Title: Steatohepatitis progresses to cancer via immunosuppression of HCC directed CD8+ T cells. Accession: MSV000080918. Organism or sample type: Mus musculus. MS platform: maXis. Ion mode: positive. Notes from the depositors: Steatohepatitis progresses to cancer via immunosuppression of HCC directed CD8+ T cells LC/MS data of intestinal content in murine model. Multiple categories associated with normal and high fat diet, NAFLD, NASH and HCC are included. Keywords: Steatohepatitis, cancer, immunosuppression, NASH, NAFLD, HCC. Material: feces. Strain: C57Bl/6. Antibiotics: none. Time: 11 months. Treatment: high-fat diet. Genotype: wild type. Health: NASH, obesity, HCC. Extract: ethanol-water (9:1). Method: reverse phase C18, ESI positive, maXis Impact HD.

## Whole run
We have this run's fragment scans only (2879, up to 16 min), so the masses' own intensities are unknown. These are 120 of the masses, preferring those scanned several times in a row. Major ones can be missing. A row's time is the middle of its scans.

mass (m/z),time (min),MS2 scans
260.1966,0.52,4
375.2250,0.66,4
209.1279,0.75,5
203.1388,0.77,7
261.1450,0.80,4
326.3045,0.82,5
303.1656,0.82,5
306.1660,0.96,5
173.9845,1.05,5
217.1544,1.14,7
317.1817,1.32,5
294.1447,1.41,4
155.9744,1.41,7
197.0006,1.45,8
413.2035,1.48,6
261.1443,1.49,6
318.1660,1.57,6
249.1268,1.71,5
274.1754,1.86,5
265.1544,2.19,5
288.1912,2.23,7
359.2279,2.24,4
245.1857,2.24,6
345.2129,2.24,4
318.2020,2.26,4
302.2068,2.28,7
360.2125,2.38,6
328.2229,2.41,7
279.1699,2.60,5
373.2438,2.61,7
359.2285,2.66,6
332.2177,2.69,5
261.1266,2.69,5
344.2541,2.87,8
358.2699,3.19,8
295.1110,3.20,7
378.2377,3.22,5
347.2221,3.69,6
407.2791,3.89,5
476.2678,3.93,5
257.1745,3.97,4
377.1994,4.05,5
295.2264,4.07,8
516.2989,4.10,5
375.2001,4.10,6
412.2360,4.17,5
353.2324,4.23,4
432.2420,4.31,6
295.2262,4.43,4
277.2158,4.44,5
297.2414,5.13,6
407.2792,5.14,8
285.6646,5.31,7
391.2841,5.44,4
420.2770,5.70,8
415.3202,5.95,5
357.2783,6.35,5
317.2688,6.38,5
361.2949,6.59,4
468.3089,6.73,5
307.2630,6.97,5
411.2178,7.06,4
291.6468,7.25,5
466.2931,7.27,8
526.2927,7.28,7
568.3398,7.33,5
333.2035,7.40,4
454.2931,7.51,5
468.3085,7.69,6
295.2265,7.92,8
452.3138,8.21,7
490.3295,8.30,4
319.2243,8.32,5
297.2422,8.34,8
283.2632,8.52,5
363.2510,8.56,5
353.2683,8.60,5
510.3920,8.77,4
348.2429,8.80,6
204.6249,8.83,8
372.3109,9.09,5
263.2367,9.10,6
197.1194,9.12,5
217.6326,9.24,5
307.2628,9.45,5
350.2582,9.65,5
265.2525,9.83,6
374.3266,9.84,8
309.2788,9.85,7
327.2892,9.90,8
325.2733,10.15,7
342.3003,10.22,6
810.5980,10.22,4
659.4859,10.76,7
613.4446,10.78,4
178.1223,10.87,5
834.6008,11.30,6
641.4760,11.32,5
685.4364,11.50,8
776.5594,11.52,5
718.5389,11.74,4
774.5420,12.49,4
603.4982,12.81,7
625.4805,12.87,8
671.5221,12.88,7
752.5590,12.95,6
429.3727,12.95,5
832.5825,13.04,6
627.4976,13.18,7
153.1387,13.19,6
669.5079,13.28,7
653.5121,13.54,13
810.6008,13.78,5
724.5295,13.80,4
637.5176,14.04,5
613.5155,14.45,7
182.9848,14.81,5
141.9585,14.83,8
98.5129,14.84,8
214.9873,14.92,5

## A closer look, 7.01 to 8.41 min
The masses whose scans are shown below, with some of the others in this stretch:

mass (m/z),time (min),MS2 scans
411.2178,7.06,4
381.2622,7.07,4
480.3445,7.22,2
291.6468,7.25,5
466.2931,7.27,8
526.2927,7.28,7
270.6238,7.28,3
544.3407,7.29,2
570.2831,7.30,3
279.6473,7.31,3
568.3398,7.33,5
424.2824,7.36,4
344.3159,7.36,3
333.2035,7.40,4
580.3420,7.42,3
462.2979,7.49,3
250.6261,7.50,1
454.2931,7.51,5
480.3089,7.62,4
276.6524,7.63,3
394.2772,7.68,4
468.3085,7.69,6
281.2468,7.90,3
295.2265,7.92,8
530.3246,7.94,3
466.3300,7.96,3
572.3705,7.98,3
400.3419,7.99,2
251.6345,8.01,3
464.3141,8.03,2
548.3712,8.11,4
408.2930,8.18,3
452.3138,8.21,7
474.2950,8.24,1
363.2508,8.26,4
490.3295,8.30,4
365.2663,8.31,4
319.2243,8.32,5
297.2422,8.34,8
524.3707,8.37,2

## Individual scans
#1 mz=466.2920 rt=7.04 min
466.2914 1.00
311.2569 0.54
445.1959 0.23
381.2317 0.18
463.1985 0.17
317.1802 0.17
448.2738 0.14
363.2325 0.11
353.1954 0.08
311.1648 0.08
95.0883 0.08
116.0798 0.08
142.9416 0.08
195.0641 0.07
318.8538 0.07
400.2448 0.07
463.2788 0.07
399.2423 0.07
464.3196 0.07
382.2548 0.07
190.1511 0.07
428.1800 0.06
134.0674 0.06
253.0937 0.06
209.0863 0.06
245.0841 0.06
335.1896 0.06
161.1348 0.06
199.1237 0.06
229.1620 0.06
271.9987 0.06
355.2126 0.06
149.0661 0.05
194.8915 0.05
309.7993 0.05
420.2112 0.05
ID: Best ion formula, uncertain: C22H45NO7P+. This scan alone may not settle the call.

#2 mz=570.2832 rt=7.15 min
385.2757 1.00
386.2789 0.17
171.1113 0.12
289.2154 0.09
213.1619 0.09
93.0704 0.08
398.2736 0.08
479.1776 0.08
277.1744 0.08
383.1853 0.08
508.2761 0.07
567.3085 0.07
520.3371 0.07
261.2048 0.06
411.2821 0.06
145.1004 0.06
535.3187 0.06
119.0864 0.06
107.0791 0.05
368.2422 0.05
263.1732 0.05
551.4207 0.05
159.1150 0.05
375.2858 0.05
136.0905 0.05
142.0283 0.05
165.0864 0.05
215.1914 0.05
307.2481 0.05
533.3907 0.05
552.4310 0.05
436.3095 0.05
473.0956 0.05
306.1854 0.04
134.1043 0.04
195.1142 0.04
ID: Best ion formula, uncertain: C28H45NO9P+. Confidence 0.61. Class: Glycerophospholipids.
Peak formulas, by exact mass: 93.0704: C7H9+ | 119.0864: C9H11+ | 145.1004: C11H13+ | 195.1142: C8H20O3P+ | 289.2154: C19H29O2+ | 306.1854: C21H24NO+ | 307.2481: C16H35O5+ | 368.2422: C20H34NO5+ | 385.2757: C25H37O3+

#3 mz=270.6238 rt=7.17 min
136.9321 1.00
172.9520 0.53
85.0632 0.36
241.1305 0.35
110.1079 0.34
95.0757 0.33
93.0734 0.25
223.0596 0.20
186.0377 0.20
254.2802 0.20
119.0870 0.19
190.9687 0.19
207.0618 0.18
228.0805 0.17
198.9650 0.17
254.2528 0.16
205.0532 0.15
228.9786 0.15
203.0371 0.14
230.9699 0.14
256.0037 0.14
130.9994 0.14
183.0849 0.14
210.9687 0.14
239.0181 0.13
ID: Likely inorganic or metal-containing ion. This scan alone may not settle the call. Confidence 0.78.

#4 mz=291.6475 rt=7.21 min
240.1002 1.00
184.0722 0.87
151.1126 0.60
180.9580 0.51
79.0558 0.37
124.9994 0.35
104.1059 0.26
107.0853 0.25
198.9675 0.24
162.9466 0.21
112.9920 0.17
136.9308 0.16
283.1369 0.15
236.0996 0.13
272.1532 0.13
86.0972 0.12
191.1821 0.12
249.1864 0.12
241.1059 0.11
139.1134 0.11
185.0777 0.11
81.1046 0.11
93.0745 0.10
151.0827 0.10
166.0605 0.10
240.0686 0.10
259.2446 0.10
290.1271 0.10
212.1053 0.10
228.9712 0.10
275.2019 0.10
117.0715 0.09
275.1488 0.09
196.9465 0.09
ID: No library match. No confident formula. Fragments with one fitting formula: 86.0972 C5H12N+.

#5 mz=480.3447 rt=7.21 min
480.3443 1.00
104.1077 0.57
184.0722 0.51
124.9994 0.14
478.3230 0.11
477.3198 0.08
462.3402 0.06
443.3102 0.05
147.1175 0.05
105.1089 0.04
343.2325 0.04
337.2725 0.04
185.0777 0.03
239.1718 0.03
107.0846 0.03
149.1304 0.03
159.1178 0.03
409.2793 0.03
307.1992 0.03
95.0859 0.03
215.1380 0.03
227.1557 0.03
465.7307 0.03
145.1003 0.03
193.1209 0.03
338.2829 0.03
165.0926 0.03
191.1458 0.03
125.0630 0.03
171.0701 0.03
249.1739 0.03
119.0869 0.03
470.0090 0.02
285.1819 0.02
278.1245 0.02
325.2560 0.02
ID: Ion formula C24H51NO6P+; adduct and structure open. This scan alone may not settle the call.

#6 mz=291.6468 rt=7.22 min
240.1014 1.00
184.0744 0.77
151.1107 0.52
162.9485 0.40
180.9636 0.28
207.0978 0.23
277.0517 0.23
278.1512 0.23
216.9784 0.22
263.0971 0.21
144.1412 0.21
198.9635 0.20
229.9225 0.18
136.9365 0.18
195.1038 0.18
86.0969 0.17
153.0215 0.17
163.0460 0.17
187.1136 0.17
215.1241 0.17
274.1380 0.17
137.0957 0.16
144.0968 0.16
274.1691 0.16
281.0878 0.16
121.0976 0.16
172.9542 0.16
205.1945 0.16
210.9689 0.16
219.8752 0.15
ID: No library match. No confident formula. Fragments with one fitting formula: 86.0969 C5H12N+.

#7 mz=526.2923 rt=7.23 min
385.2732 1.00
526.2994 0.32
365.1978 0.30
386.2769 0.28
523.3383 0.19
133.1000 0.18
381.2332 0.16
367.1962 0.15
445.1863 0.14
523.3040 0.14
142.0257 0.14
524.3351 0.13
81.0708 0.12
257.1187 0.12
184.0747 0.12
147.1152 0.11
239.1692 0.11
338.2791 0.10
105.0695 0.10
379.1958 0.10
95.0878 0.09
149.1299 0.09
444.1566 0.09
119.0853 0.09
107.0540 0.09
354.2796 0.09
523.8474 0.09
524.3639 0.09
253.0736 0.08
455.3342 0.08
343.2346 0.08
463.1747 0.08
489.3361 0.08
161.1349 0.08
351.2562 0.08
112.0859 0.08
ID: Best ion formula, uncertain: C27H45NO7P+.

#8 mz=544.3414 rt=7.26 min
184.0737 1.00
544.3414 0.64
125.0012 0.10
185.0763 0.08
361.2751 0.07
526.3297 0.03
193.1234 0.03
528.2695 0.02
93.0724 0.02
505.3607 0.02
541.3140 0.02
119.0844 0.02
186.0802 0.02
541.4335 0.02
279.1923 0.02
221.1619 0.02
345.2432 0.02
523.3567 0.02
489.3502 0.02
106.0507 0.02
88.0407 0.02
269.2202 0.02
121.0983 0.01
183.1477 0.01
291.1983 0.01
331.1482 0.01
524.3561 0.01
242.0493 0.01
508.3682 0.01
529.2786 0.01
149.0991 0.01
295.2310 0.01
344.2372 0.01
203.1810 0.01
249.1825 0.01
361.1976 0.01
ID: Tentatively the lipid LPC 20:4 (C28H50NO7P, [M+H]+). Confidence 0.50.
Peak formulas, by exact mass: 184.0737: C5H15NO4P+ | 361.2751: C23H37O3+ | 544.3414: precursor

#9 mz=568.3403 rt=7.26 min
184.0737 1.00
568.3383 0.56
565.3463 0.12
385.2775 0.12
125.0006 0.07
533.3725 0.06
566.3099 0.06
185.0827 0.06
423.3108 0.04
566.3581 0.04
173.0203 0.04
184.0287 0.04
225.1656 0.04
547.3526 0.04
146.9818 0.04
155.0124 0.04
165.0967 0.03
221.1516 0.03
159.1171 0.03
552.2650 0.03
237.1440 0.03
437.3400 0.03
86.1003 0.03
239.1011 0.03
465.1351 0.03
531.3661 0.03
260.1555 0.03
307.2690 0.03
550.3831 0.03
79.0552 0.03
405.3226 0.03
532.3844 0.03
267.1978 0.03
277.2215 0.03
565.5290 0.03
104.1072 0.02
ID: Probably LPC 22:6, C30H50NO7P, as [M+H]+. Confidence 0.74.
Peak formulas, by exact mass: 125.0006: C2H6O4P+ | 184.0737: C5H15NO4P+ | 385.2775: C28H35N+• | 568.3383: precursor

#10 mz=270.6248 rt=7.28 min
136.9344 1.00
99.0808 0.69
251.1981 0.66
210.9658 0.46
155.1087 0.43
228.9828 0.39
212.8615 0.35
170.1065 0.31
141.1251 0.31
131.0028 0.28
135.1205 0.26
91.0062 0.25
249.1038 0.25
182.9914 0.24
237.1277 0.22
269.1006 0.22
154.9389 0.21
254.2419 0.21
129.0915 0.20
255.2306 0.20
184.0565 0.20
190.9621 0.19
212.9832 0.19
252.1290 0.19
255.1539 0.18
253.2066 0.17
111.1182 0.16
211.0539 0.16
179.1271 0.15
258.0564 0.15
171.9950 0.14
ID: Likely inorganic or metal-containing ion. This scan alone may not settle the call. Confidence 0.69.

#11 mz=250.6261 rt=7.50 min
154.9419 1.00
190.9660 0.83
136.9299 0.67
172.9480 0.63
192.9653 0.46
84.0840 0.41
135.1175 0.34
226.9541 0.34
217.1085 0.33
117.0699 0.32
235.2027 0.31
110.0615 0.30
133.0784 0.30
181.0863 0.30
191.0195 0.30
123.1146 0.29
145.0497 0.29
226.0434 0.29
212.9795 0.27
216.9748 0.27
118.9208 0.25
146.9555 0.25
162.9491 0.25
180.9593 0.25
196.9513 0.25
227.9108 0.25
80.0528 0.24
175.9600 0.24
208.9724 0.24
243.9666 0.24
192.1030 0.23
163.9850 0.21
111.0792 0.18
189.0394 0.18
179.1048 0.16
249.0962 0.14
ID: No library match. No confident formula.

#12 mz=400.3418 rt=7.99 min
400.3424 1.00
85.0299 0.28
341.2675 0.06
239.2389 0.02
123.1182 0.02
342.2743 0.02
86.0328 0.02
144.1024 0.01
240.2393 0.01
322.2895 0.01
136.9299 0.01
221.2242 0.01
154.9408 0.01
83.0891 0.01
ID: [M+H]+ of CAR 16:0, C23H45NO4 (rule-based lipid annotation). Branching and the place of the chain on the backbone are not determined.
Peak formulas, by exact mass: 144.1024: C7H14NO2+ | 341.2675: C20H37O4+ (C3H9N lost) | 400.3424: precursor

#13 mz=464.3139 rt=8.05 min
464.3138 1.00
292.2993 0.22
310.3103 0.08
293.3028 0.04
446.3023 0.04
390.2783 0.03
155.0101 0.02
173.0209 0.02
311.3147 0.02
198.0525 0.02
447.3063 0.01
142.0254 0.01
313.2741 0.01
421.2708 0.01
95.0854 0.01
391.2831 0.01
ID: C23H47NO6P+; most likely C23H46NO6P as [M+H]+. No structure assigned. Confidence 0.98. Class: Glycerophospholipids.
Candidates for C23H46NO6P [M+H]+, with the chance of each: CCCCCC=CCC=CCCCCCCCCNCCOP(=O)(O)OCC(O)CO (in silico), p=0.14 | other, p=0.86
Peak formulas, by exact mass: 155.0101: C3H8O5P+ | 173.0209: C3H10O6P+ | 198.0525: C5H13NO5P+ | 292.2993: C20H38N+ | 310.3103: C20H40NO+ | 390.2783: C20H41NO4P+ (C3H6O2 lost) | 446.3023: C23H45NO5P+ (H2O lost) | 464.3138: precursor

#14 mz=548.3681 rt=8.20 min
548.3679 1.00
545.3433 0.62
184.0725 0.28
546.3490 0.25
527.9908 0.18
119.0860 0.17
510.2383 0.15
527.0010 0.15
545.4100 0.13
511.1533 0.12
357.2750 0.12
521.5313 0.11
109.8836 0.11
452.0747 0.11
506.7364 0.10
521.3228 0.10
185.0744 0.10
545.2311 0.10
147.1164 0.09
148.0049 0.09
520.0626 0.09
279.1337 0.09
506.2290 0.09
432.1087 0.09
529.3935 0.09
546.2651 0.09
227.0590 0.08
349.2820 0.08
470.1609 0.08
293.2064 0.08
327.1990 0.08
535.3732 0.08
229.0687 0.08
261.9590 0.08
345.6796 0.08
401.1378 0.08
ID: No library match. No confident formula. Fragments with one fitting formula: 147.1164 C11H15+, 119.0860 C9H11+.

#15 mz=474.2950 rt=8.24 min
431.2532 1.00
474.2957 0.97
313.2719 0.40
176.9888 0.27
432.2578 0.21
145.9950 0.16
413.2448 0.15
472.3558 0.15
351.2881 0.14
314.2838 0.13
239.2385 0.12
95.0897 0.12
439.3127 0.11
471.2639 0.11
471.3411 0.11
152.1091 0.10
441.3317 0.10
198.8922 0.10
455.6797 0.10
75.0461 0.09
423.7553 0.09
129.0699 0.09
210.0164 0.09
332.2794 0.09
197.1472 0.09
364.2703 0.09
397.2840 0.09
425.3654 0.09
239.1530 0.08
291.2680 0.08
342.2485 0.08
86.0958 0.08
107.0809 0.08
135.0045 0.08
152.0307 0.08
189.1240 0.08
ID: Ion formula C22H46NNaO6P+; adduct and structure open.

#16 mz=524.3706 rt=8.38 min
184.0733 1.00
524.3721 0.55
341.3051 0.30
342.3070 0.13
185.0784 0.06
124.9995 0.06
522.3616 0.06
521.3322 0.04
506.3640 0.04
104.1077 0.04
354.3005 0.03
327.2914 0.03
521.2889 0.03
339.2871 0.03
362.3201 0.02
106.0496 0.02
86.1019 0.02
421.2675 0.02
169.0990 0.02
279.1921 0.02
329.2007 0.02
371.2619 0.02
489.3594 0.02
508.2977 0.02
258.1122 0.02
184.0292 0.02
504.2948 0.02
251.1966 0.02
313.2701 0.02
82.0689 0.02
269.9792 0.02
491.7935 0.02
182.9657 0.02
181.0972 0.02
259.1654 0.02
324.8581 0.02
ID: Fragments are those of a lysophosphatidylcholine. Mass fits LPC 18:0, C26H54NO7P, as [M+H]+. The spectrum gives chain length, not branching or attachment site.
Peak formulas, by exact mass: 124.9995: C2H6O4P+ | 184.0733: C5H15NO4P+ | 341.3051: C21H41O3+ | 524.3721: precursor

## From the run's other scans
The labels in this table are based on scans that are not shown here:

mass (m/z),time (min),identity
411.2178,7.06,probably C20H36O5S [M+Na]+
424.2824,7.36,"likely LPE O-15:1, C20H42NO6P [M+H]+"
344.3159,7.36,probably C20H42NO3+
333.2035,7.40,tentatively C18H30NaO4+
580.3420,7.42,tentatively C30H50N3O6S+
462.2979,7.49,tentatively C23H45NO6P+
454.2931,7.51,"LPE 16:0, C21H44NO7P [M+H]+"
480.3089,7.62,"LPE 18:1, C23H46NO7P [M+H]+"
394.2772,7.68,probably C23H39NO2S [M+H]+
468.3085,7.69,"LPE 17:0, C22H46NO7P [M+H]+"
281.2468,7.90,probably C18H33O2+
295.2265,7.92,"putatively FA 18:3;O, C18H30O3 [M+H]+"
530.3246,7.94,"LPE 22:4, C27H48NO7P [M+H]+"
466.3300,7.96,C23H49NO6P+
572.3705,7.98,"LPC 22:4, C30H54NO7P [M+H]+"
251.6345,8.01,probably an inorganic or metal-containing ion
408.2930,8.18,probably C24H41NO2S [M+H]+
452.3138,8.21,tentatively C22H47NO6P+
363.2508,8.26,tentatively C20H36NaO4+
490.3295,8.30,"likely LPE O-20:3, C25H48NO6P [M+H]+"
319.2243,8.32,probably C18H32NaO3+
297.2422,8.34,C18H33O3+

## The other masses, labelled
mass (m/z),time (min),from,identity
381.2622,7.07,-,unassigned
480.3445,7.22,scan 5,probably C24H51NO6P+
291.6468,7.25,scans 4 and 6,unassigned
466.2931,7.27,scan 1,tentatively C22H45NO7P+
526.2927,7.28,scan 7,tentatively C27H45NO7P+
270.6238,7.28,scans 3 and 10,probably an inorganic or metal-containing ion
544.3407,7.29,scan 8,"tentatively LPC 20:4, C28H50NO7P [M+H]+"
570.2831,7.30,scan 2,tentatively C28H45NO9P+
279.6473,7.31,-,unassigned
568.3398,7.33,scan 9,"likely LPC 22:6, C30H50NO7P [M+H]+"
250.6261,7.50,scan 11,unassigned
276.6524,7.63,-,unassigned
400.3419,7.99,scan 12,"CAR 16:0, C23H45NO4 [M+H]+"
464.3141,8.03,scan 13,probably C23H46NO6P [M+H]+
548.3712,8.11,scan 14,unassigned
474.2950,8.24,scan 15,probably C22H46NNaO6P+
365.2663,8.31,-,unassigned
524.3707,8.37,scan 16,"LPC 18:0, C26H54NO7P [M+H]+"